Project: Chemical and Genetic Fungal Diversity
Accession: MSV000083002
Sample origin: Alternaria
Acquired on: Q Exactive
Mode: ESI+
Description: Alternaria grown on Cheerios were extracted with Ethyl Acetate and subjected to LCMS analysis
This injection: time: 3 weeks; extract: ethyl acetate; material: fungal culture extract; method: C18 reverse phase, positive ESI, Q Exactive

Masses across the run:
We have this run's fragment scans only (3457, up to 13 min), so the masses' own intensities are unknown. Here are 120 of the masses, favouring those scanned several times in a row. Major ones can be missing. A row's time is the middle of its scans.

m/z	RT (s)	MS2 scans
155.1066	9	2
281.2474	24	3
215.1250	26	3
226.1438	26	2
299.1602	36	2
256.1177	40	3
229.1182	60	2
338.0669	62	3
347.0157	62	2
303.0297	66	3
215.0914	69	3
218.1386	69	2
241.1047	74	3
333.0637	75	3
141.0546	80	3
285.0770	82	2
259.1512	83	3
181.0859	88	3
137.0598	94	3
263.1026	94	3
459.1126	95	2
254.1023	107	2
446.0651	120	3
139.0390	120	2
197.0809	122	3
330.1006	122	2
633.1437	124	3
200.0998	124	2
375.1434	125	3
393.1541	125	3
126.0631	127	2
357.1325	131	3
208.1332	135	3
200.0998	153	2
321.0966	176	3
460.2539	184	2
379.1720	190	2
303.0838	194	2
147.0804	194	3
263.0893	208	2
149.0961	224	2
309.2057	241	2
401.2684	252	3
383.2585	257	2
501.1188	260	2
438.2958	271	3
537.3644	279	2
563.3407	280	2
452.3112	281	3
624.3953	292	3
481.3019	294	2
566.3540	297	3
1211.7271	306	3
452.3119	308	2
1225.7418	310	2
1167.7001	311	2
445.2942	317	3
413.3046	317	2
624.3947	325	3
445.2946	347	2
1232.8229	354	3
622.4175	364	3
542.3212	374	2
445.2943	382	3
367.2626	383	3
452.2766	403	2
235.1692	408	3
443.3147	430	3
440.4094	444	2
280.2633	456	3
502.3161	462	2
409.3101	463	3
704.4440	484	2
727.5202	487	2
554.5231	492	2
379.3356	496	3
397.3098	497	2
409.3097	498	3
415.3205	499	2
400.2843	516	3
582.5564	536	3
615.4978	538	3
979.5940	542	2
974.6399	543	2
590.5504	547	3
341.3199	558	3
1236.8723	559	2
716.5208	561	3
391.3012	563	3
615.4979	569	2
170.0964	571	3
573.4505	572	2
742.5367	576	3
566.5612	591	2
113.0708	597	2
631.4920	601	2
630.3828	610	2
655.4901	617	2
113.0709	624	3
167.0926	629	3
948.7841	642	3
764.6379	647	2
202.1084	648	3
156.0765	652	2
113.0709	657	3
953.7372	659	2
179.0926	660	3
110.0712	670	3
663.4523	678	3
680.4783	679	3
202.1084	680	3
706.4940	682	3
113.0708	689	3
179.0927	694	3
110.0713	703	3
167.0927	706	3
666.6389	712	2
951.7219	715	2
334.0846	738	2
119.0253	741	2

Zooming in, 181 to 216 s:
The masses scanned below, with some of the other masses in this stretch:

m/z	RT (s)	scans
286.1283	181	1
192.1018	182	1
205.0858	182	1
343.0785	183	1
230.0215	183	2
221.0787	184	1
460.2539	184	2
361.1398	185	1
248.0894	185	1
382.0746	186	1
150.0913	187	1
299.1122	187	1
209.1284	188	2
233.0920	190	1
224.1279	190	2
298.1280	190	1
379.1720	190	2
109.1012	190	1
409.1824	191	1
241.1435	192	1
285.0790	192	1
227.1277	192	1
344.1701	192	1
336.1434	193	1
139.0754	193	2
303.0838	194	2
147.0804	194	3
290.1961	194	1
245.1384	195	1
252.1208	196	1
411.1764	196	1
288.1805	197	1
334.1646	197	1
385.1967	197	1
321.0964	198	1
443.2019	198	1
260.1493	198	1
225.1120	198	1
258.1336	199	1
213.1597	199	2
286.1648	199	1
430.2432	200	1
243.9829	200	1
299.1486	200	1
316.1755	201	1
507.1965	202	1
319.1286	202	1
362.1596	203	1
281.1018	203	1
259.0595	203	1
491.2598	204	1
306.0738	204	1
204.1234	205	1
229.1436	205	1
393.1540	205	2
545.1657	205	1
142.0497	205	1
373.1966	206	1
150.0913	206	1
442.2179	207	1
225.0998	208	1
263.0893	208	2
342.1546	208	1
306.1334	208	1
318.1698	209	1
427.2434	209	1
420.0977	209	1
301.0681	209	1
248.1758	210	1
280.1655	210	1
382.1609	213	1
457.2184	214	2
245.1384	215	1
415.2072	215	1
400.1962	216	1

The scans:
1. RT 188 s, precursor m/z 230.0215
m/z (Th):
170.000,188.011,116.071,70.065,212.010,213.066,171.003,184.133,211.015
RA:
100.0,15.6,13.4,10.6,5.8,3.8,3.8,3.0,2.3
Ion C9H9ClNO4+, likely [M+H]+ of C9H8ClNO4; structure open. Class: Benzene and substituted derivatives.
Peak formulas, by exact mass: m/z 212.010 C9H7ClNO3+; m/z 188.011 C7H7ClNO3+; m/z 170.000 C7H5ClNO2+

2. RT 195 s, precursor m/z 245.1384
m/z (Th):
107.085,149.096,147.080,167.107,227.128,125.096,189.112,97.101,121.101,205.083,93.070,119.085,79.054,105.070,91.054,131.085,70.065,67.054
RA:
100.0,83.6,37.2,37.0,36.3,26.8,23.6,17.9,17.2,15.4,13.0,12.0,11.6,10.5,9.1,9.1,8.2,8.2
Ion C12H21O5+, likely [M+H]+ of C12H20O5; structure open.
Peak formulas, by exact mass: m/z 227.128 C12H19O4+; m/z 189.112 C9H17O4+; m/z 167.107 C10H15O2+; m/z 149.096 C10H13O+; m/z 147.080 C10H11O+; m/z 131.085 C10H11+; m/z 125.096 C8H13O+; m/z 121.101 C9H13+; m/z 119.085 C9H11+; m/z 107.085 C8H11+; m/z 105.070 C8H9+; m/z 97.101 C7H13+; m/z 93.070 C7H9+; m/z 91.054 C7H7+; m/z 79.054 C6H7+; m/z 67.054 C5H7+

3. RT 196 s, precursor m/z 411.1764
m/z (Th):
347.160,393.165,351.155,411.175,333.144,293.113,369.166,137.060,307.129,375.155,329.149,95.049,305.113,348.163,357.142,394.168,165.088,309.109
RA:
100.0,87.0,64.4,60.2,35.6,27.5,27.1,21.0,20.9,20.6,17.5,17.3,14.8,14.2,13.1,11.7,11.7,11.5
Best formula C19H26N2O8 as [M+H]+; not identified further.
Peak formulas, by exact mass: m/z 411.175 C19H27N2O8+ precursor; m/z 393.165 C19H25N2O7+; m/z 375.155 C19H23N2O6+; m/z 369.166 C17H25N2O7+; m/z 357.142 C16H23NO8+•; m/z 351.155 C17H23N2O6+; m/z 347.160 C18H23N2O5+; m/z 333.144 C17H21N2O5+; m/z 329.149 C18H21N2O4+; m/z 309.109 C14H17N2O6+; m/z 307.129 C15H19N2O5+; m/z 305.113 C15H17N2O5+; m/z 293.113 C14H17N2O5+; m/z 137.060 C8H9O2+; m/z 95.049 C6H7O+

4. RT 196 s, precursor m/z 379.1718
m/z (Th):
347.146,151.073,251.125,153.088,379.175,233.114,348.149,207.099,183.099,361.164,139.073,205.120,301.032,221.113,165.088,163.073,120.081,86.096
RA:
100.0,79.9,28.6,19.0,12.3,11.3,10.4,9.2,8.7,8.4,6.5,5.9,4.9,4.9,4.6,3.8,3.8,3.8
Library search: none. No confident formula. Mass differences fit CH4O to 347.146, C6H10O4 to 233.114.

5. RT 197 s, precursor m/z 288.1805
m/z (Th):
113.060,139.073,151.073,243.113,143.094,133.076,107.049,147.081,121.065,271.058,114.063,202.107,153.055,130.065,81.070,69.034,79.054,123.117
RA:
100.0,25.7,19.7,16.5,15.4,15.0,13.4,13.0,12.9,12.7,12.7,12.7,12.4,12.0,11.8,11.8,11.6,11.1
Ion C14H26NO5+, likely [M+H]+ of C14H25NO5; structure open. A better scan would help confirm this.
Peak formulas, by exact mass: m/z 202.107 C9H16NO4+; m/z 153.055 C8H9O3+; m/z 147.081 C10H11O+; m/z 130.065 C9H8N+; m/z 123.117 C9H15+; m/z 121.065 C8H9O+; m/z 113.060 C6H9O2+; m/z 107.049 C7H7O+; m/z 81.070 C6H9+; m/z 79.054 C6H7+; m/z 69.034 C4H5O+

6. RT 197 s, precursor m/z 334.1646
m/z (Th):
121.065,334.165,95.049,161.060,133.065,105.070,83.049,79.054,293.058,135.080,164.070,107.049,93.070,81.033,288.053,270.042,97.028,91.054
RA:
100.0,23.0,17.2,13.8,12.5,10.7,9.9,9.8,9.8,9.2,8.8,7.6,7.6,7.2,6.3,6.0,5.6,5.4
Composition C18H24NO5+; not identified further.
Peak formulas, by exact mass: m/z 334.165 C18H24NO5+ precursor; m/z 164.070 C9H10NO2+; m/z 161.060 C10H9O2+; m/z 135.080 C9H11O+; m/z 133.065 C9H9O+; m/z 121.065 C8H9O+; m/z 107.049 C7H7O+; m/z 105.070 C8H9+; m/z 97.028 C5H5O2+; m/z 95.049 C6H7O+; m/z 93.070 C7H9+; m/z 91.054 C7H7+; m/z 83.049 C5H7O+; m/z 81.033 C5H5O+; m/z 79.054 C6H7+

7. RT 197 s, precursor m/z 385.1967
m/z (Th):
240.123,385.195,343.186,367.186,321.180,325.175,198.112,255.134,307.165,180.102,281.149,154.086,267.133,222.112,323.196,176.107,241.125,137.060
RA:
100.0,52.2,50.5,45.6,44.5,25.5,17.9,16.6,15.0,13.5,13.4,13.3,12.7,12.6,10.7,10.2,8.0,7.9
C18H29N2O7+ fits the precursor's mass; [M+H]+ of C18H28N2O7. Structure not assigned.
Peak formulas, by exact mass: m/z 385.195 C18H29N2O7+ precursor; m/z 367.186 C18H27N2O6+; m/z 343.186 C16H27N2O6+; m/z 325.175 C16H25N2O5+; m/z 323.196 C17H27N2O4+; m/z 321.180 C17H25N2O4+; m/z 307.165 C16H23N2O4+; m/z 281.149 C14H21N2O4+; m/z 267.133 C13H19N2O4+; m/z 255.134 C12H19N2O4+; m/z 240.123 C12H18NO4+; m/z 222.112 C12H16NO3+; m/z 198.112 C10H16NO3+; m/z 180.102 C10H14NO2+; m/z 176.107 C11H14NO+; m/z 154.086 C8H12NO2+; m/z 137.060 C8H9O2+

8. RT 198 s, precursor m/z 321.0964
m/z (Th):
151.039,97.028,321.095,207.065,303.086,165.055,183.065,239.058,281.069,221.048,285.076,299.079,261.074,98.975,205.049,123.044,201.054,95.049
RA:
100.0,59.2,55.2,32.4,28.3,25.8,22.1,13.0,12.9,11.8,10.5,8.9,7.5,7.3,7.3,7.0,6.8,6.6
Ion C16H17O7+, likely [M+H]+ of C16H16O7; structure open.
Peak formulas, by exact mass: m/z 321.095 C16H17O7+ precursor; m/z 303.086 C16H15O6+; m/z 285.076 C16H13O5+; m/z 207.065 C11H11O4+; m/z 205.049 C11H9O4+; m/z 201.054 C12H9O3+; m/z 183.065 C9H11O4+; m/z 165.055 C9H9O3+; m/z 151.039 C8H7O3+; m/z 123.044 C7H7O2+; m/z 97.028 C5H5O2+; m/z 95.049 C6H7O+

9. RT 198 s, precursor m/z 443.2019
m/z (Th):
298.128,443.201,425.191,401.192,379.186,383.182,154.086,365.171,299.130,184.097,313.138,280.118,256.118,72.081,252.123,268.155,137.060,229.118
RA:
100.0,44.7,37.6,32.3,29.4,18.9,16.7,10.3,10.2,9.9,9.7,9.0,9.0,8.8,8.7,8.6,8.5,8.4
Ion C20H31N2O9+, likely [M+H]+ of C20H30N2O9; structure open.
Peak formulas, by exact mass: m/z 443.201 C20H31N2O9+ precursor; m/z 425.191 C20H29N2O8+; m/z 401.192 C18H29N2O8+; m/z 383.182 C18H27N2O7+; m/z 379.186 C19H27N2O6+; m/z 365.171 C18H25N2O6+; m/z 313.138 C14H21N2O6+; m/z 298.128 C14H20NO6+; m/z 280.118 C14H18NO5+; m/z 268.155 C14H22NO4+; m/z 256.118 C12H18NO5+; m/z 252.123 C13H18NO4+; m/z 229.118 C10H17N2O4+; m/z 184.097 C9H14NO3+; m/z 154.086 C8H12NO2+; m/z 137.060 C8H9O2+; m/z 72.081 C4H10N+

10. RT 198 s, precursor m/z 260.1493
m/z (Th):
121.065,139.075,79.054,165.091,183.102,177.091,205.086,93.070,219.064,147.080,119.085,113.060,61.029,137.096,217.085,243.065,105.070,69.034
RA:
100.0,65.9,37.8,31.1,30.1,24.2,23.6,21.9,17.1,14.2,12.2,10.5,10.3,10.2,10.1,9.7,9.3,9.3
Ion C12H22NO5+, likely [M+NH4]+ of C12H18O5; structure open.
Peak formulas, by exact mass: m/z 183.102 C10H15O3+; m/z 177.091 C11H13O2+; m/z 165.091 C10H13O2+; m/z 147.080 C10H11O+; m/z 139.075 C8H11O2+; m/z 137.096 C9H13O+; m/z 121.065 C8H9O+; m/z 119.085 C9H11+; m/z 113.060 C6H9O2+; m/z 105.070 C8H9+; m/z 93.070 C7H9+; m/z 79.054 C6H7+; m/z 69.034 C4H5O+; m/z 61.029 C2H5O2+

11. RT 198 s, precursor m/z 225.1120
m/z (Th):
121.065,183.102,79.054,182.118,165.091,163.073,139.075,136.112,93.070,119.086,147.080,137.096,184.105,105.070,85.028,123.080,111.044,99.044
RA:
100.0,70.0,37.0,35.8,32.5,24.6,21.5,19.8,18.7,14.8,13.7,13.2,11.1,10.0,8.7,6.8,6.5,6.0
Ion C12H17O4+, likely [M+H]+ of C12H16O4; structure open.
Peak formulas, by exact mass: m/z 183.102 C10H15O3+; m/z 165.091 C10H13O2+; m/z 147.080 C10H11O+; m/z 139.075 C8H11O2+; m/z 137.096 C9H13O+; m/z 123.080 C8H11O+; m/z 121.065 C8H9O+; m/z 119.086 C9H11+; m/z 111.044 C6H7O2+; m/z 105.070 C8H9+; m/z 99.044 C5H7O2+; m/z 93.070 C7H9+; m/z 85.028 C4H5O2+; m/z 79.054 C6H7+

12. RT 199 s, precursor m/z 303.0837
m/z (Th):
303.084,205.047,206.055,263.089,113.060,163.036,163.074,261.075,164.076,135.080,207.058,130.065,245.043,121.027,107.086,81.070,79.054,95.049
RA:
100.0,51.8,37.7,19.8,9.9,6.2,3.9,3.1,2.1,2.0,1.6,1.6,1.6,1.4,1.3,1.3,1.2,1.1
Ion C14H16NaO6+, likely [M+Na]+ of C14H16O6; structure open.
Peak formulas, by exact mass: m/z 303.084 C14H16NaO6+ precursor; m/z 261.075 C14H13O5+; m/z 206.055 C9H11NaO4+•; m/z 205.047 C9H10NaO4+; m/z 163.074 C8H12NaO2+; m/z 163.036 C7H8NaO3+; m/z 113.060 C6H9O2+

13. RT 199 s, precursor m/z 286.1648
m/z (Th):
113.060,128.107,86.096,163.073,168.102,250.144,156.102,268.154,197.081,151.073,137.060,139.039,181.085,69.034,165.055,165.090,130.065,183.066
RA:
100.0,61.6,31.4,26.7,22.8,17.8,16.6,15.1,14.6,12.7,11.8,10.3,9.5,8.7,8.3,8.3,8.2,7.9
Ion C14H24NO5+, likely [M+H]+ of C14H23NO5; structure open.
Peak formulas, by exact mass: m/z 268.154 C14H22NO4+; m/z 250.144 C14H20NO3+; m/z 197.081 C10H13O4+; m/z 183.066 C9H11O4+; m/z 168.102 C9H14NO2+; m/z 165.090 C10H13O2+; m/z 156.102 C8H14NO2+; m/z 139.039 C7H7O3+; m/z 137.060 C8H9O2+; m/z 130.065 C9H8N+; m/z 128.107 C7H14NO+; m/z 113.060 C6H9O2+; m/z 86.096 C5H12N+; m/z 69.034 C4H5O+

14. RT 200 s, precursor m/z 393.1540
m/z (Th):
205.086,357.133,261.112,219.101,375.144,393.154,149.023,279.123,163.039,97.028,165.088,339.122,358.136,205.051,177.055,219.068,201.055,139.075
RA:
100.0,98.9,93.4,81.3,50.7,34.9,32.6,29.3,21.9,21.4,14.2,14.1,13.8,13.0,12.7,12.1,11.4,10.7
Ion formula probably C20H25O8+.
Peak formulas, by exact mass: m/z 393.154 C20H25O8+ precursor; m/z 375.144 C20H23O7+; m/z 357.133 C20H21O6+; m/z 339.122 C20H19O5+; m/z 279.123 C15H19O5+; m/z 261.112 C15H17O4+; m/z 219.101 C13H15O3+; m/z 205.086 C12H13O3+; m/z 201.055 C12H9O3+; m/z 177.055 C10H9O3+; m/z 163.039 C9H7O3+; m/z 149.023 C8H5O3+; m/z 139.075 C8H11O2+; m/z 97.028 C5H5O2+

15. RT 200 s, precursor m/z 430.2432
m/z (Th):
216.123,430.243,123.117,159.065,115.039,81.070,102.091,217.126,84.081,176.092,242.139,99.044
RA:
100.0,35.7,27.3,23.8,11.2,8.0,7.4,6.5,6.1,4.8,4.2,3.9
[M+H]+ of C21H35NO8, probably COC(=O)CCC(=O)OCCN1C(C)(C)CC(OC(=O)CCC(=O)OC)CC1(C)C.
Peak formulas, by exact mass: m/z 430.243 C21H36NO8+ precursor; m/z 242.139 C12H20NO4+; m/z 216.123 C10H18NO4+; m/z 176.092 C7H14NO4+; m/z 159.065 C7H11O4+ from *CCOC(=O)CCC(=O)OC; m/z 123.117 C9H15+; m/z 115.039 C5H7O3+ from *C(=O)CCC(=O)OC; m/z 102.091 C5H12NO+; m/z 84.081 C5H10N+ tetrahydropyridinium (piperidine type); m/z 81.070 C6H9+
Chance of each structure for C21H35NO8 [M+H]+: COC(=O)CCC(=O)OCCN1C(C)(C)CC(OC(=O)CCC(=O)OC)CC1(C)C, p=0.78; none of these, p=0.22

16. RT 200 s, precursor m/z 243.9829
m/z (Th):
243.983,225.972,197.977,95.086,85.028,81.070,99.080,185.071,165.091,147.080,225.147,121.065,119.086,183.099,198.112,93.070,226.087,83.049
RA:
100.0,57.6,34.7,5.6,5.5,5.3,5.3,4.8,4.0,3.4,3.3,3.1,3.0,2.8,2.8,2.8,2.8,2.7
Ion C9H7ClNO3S+, likely [M+H]+ of C9H6ClNO3S; structure open. A better scan would help confirm this.
Peak formulas, by exact mass: m/z 243.983 C9H7ClNO3S+ precursor; m/z 225.972 C9H5ClNO2S+; m/z 197.977 C8H5ClNOS+; m/z 85.028 C4H5O2+
Chance of each structure for C9H6ClNO3S [M+H]+: benazolin, O=C(O)Cn1c(=O)sc2cccc(Cl)c21, p=0.17; none of these, p=0.83

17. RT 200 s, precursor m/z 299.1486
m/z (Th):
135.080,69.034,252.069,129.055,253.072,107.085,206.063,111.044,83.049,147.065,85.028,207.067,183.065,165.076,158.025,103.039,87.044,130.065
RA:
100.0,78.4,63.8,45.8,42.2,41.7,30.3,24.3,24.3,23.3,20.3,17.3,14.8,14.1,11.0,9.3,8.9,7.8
Ion C15H23O6+, likely [M+H]+ of C15H22O6; structure open.
Peak formulas, by exact mass: m/z 183.065 C9H11O4+; m/z 165.076 C6H13O5+; m/z 147.065 C6H11O4+; m/z 135.080 C9H11O+; m/z 129.055 C6H9O3+; m/z 111.044 C6H7O2+; m/z 107.085 C8H11+; m/z 103.039 C4H7O3+; m/z 87.044 C4H7O2+; m/z 85.028 C4H5O2+; m/z 83.049 C5H7O+; m/z 69.034 C4H5O+
Chance of each structure for C15H22O6 [M+H]+: Cc1ccc(C2OCC(O)C(C(O)C(O)CO)O2)cc1C, p=0.14; Cc1ccc(C2OC(CO)C(O)C(C(O)CO)O2)cc1C, p=0.11; Cc1ccc(C2OCC(O)C(C(O)C(O)CO)O2)c(C)c1, p=0.05; none of these, p=0.70

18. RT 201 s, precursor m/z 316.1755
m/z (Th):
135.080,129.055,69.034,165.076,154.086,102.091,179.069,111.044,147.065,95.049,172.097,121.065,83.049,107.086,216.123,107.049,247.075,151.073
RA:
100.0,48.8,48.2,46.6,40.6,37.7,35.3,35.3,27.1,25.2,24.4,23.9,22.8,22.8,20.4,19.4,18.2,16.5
Elutes with scan 17, and together they fit one molecule, C15H22O6, as [M+H]+ there and [M+NH4]+ here. The ion is then C15H26NO6+.
Peak formulas, by exact mass: m/z 216.123 C10H18NO4+; m/z 172.097 C8H14NO3+; m/z 165.076 C6H13O5+; m/z 154.086 C8H12NO2+; m/z 147.065 C6H11O4+; m/z 135.080 C9H11O+; m/z 129.055 C6H9O3+; m/z 121.065 C8H9O+; m/z 111.044 C6H7O2+; m/z 107.086 C8H11+; m/z 107.049 C7H7O+; m/z 95.049 C6H7O+; m/z 83.049 C5H7O+; m/z 69.034 C4H5O+

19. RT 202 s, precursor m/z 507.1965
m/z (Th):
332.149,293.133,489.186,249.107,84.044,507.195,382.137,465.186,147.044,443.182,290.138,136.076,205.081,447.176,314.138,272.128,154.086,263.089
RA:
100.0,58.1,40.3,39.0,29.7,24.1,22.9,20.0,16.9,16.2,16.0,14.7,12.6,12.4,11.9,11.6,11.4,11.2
Ion formula probably C24H31N2O10+.
Peak formulas, by exact mass: m/z 507.195 C24H31N2O10+ precursor; m/z 489.186 C24H29N2O9+; m/z 465.186 C22H29N2O9+; m/z 447.176 C22H27N2O8+; m/z 443.182 C23H27N2O7+; m/z 382.137 C17H22N2O8+•; m/z 332.149 C18H22NO5+; m/z 314.138 C18H20NO4+; m/z 290.138 C16H20NO4+; m/z 272.128 C16H18NO3+; m/z 249.107 C9H17N2O6+; m/z 205.081 C7H13N2O5+; m/z 154.086 C8H12NO2+; m/z 147.044 C9H7O2+; m/z 136.076 C8H10NO+; m/z 84.044 C4H6NO+

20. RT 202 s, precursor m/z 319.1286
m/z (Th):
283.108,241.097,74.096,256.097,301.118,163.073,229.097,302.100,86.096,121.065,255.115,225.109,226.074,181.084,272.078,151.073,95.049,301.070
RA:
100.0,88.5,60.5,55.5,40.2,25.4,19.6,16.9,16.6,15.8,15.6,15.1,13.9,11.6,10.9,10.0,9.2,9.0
Ion C16H19N2O5+, likely [M+H]+ of C16H18N2O5; structure open.
Peak formulas, by exact mass: m/z 301.118 C16H17N2O4+; m/z 283.108 C16H15N2O3+; m/z 256.097 C15H14NO3+; m/z 241.097 C14H13N2O2+; m/z 229.097 C13H13N2O2+; m/z 226.074 C13H10N2O2+•; m/z 121.065 C8H9O+; m/z 95.049 C6H7O+; m/z 86.096 C5H12N+; m/z 74.096 C4H12N+
Chance of each structure for C16H18N2O5 [M+H]+: C=CC1=C(C)C(=O)NC1(O)C=C1NC(=O)C(CCC(=O)O)=C1C, p=0.19; C=CC1=C(C)C(=O)NC1=CC1(O)NC(=O)C(CCC(=O)O)=C1C, p=0.08; C=CC1=C(C)C(O)(C=C2NC(=O)C(CCC(=O)O)=C2C)NC1=O, p=0.06; none of these, p=0.67

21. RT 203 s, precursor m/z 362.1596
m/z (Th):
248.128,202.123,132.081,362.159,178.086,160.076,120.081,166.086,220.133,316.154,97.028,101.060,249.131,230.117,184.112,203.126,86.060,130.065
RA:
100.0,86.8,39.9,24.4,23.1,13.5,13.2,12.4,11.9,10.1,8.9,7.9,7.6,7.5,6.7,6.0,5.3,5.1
Ion C19H24NO6+, likely [M+H]+ of C19H23NO6; structure open.
Peak formulas, by exact mass: m/z 362.159 C19H24NO6+ precursor; m/z 316.154 C18H22NO4+; m/z 248.128 C14H18NO3+; m/z 230.117 C14H16NO2+; m/z 220.133 C13H18NO2+; m/z 202.123 C13H16NO+; m/z 184.112 C13H14N+; m/z 178.086 C10H12NO2+; m/z 166.086 C9H12NO2+; m/z 160.076 C10H10NO+; m/z 132.081 C9H10N+; m/z 130.065 C9H8N+; m/z 120.081 C8H10N+; m/z 101.060 C5H9O2+; m/z 97.028 C5H5O2+; m/z 86.060 C4H8NO+

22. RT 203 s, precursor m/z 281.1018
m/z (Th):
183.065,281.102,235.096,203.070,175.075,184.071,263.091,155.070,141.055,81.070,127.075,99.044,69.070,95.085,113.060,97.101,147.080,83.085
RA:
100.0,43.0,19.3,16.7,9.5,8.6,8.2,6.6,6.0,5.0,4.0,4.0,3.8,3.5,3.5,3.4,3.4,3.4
Ion C14H17O6+, likely [M+H]+ of C14H16O6; structure open.
Peak formulas, by exact mass: m/z 281.102 C14H17O6+ precursor; m/z 263.091 C14H15O5+; m/z 235.096 C13H15O4+; m/z 203.070 C12H11O3+; m/z 183.065 C9H11O4+; m/z 175.075 C11H11O2+; m/z 155.070 C8H11O3+; m/z 141.055 C7H9O3+; m/z 127.075 C7H11O2+; m/z 81.070 C6H9+

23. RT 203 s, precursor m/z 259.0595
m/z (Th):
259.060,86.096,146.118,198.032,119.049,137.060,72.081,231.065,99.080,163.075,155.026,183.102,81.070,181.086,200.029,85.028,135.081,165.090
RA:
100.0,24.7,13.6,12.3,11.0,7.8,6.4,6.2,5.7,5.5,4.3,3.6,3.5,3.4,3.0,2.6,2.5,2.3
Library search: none. No confident formula. Mass differences fit CO to 231.065. By mass alone: 137.060 C8H9O2+, 135.081 C9H11O+, 99.080 C6H11O+, 85.028 C4H5O2+, 81.070 C6H9+, 72.081 C4H10N+.

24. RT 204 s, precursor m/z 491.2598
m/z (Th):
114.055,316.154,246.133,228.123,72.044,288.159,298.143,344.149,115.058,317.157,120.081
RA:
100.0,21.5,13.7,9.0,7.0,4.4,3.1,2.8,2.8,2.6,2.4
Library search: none. No confident formula. By mass alone: 114.055 C5H8NO2+, 72.044 C3H6NO+.

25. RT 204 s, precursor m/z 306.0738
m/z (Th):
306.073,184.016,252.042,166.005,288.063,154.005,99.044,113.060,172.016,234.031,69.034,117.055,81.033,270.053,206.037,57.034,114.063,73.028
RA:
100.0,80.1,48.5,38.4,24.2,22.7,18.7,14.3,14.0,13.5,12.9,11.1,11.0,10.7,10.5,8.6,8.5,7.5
Ion C12H17ClNO6+, likely [M+H]+ of C12H16ClNO6; structure open. Class: Benzene and substituted derivatives.
Peak formulas, by exact mass: m/z 306.073 C12H17ClNO6+ precursor; m/z 288.063 C12H15ClNO5+; m/z 270.053 C12H13ClNO4+; m/z 252.042 C12H11ClNO3+; m/z 234.031 C12H9ClNO2+; m/z 206.037 C11H9ClNO+; m/z 184.016 C8H7ClNO2+; m/z 172.016 C7H7ClNO2+; m/z 166.005 C8H5ClNO+; m/z 154.005 C7H5ClNO+; m/z 117.055 C5H9O3+; m/z 113.060 C6H9O2+; m/z 99.044 C5H7O2+; m/z 81.033 C5H5O+; m/z 73.028 C3H5O2+; m/z 69.034 C4H5O+; m/z 57.034 C3H5O+

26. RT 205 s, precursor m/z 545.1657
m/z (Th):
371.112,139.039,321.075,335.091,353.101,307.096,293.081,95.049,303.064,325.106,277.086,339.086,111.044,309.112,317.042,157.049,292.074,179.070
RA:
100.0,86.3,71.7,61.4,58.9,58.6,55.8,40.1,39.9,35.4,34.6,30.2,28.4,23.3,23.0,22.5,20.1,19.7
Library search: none. No confident formula. By mass alone: 157.049 C7H9O4+, 139.039 C7H7O3+, 111.044 C6H7O2+, 95.049 C6H7O+.

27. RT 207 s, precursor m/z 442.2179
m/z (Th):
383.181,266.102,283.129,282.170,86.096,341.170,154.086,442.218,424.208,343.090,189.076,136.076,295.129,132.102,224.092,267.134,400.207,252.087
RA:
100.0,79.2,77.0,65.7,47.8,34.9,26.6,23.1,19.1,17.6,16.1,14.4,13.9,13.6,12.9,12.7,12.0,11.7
Ion C20H32N3O8+, likely [M+H]+ of C20H31N3O8; structure open.
Peak formulas, by exact mass: m/z 442.218 C20H32N3O8+ precursor; m/z 424.208 C20H30N3O7+; m/z 400.207 C18H30N3O7+; m/z 383.181 C18H27N2O7+; m/z 341.170 C16H25N2O6+; m/z 295.129 C14H19N2O5+; m/z 283.129 C13H19N2O5+; m/z 282.170 C15H24NO4+; m/z 267.134 C13H19N2O4+; m/z 266.102 C13H16NO5+; m/z 252.087 C12H14NO5+; m/z 224.092 C11H14NO4+; m/z 189.076 C8H13O5+; m/z 154.086 C8H12NO2+; m/z 136.076 C8H10NO+; m/z 132.102 C6H14NO2+; m/z 86.096 C5H12N+

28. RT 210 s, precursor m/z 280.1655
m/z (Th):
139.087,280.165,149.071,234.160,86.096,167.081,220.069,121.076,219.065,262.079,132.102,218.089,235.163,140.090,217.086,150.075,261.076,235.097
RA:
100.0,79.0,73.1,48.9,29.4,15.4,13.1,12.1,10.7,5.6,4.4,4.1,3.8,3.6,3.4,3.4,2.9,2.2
Ion C14H22N3O3+, likely [M+H]+ of C14H21N3O3; structure open.
Peak formulas, by exact mass: m/z 280.165 C14H22N3O3+ precursor; m/z 234.160 C13H20N3O+; m/z 167.081 C8H11N2O2+; m/z 149.071 C8H9N2O+; m/z 139.087 C7H11N2O+; m/z 132.102 C6H14NO2+; m/z 121.076 C7H9N2+; m/z 86.096 C5H12N+

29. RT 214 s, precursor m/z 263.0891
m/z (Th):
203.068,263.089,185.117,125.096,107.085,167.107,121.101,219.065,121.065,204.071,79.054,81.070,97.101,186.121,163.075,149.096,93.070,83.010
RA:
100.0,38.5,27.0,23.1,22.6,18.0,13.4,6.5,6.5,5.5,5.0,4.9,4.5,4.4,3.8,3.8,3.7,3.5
Ion formula probably C12H16NaO5+. Another ion of the same compound would help confirm this.
Peak formulas, by exact mass: m/z 263.089 C12H16NaO5+ precursor; m/z 203.068 C10H12NaO3+; m/z 167.107 C10H15O2+; m/z 125.096 C8H13O+; m/z 121.101 C9H13+; m/z 121.065 C8H9O+; m/z 107.085 C8H11+; m/z 97.101 C7H13+; m/z 81.070 C6H9+; m/z 79.054 C6H7+

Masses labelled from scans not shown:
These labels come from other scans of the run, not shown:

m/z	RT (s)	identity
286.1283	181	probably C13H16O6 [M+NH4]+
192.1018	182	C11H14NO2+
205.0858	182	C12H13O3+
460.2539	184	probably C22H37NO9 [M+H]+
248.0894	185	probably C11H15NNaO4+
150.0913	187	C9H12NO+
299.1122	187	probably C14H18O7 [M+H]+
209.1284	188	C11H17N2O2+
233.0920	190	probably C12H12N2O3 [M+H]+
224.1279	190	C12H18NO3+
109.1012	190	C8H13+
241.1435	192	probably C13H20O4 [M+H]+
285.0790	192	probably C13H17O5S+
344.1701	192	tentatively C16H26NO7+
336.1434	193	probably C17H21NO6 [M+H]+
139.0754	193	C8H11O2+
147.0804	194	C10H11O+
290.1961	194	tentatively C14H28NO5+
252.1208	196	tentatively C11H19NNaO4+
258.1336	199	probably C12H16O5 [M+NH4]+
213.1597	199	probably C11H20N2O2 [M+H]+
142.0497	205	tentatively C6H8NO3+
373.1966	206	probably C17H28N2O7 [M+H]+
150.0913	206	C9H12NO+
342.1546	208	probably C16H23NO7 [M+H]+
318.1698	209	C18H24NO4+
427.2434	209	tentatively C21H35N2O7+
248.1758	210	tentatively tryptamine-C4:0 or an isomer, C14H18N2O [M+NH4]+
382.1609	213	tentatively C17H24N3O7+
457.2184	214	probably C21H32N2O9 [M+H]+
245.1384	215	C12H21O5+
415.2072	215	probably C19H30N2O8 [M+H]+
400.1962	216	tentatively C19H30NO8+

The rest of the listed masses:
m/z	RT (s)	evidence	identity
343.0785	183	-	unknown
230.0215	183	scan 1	probably C9H8ClNO4 [M+H]+
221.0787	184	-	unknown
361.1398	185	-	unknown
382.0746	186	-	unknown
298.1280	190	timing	probably [M+NH4]+ of the molecule that gives 303.0838 (C14H16O6)
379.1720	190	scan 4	unknown
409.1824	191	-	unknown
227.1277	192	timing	probably [M+H-H2O]+ of the molecule that gives 245.1384 (C12H20O5)
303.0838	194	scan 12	probably C14H16O6 [M+Na]+
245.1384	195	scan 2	probably C12H20O5 [M+H]+
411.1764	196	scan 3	probably C19H26N2O8 [M+H]+
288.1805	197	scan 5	probably C14H25NO5 [M+H]+
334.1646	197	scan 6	C18H24NO5+
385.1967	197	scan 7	probably C18H28N2O7 [M+H]+
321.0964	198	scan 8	probably C16H16O7 [M+H]+
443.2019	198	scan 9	probably C20H30N2O9 [M+H]+
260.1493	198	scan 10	probably C12H18O5 [M+NH4]+
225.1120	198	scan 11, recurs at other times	probably C12H16O4 [M+H]+ (perhaps background, or a peak's tail)
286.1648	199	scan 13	probably C14H23NO5 [M+H]+
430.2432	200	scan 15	likely COC(=O)CCC(=O)OCCN1C(C)(C)CC(OC(=O)CCC(=O)OC)CC1(C)C, C21H35NO8 [M+H]+, usually a lab contaminant
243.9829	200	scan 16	probably C9H6ClNO3S [M+H]+
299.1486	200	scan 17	probably C15H22O6 [M+H]+
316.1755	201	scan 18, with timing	probably [M+NH4]+ of the molecule that gives 299.1486 (C15H22O6)
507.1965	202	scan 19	tentatively C24H31N2O10+
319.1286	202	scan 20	probably C16H18N2O5 [M+H]+
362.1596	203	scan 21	probably C19H23NO6 [M+H]+
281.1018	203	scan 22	probably C14H16O6 [M+H]+
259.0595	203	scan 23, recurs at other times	unknown (perhaps background, or a peak's tail)
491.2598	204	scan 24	unknown
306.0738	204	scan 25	probably C12H16ClNO6 [M+H]+
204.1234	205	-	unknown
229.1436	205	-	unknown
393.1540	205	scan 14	tentatively C20H25O8+
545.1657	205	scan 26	unknown
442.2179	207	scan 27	probably C20H31N3O8 [M+H]+
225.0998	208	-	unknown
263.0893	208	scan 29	tentatively C12H16NaO5+
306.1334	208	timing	probably [M+H-2H2O]+ of the molecule that gives 342.1546 (C16H23NO7)
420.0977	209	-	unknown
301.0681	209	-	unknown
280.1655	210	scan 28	probably C14H21N3O3 [M+H]+

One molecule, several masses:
- At 194 s, 2 masses probably come from one molecule, C14H16O6: 303.0838 [M+Na]+ and 298.1280 [M+NH4]+.
- At 195 s, 2 masses probably come from one molecule, C12H20O5: 245.1384 [M+H]+ and 227.1277 [M+H-H2O]+.
- At 200 s, 2 masses probably come from one molecule, C15H22O6: 299.1486 [M+H]+ and 316.1755 [M+NH4]+.
- At 208 s, 2 masses probably come from one molecule, C16H23NO7: 342.1546 [M+H]+ and 306.1334 [M+H-2H2O]+.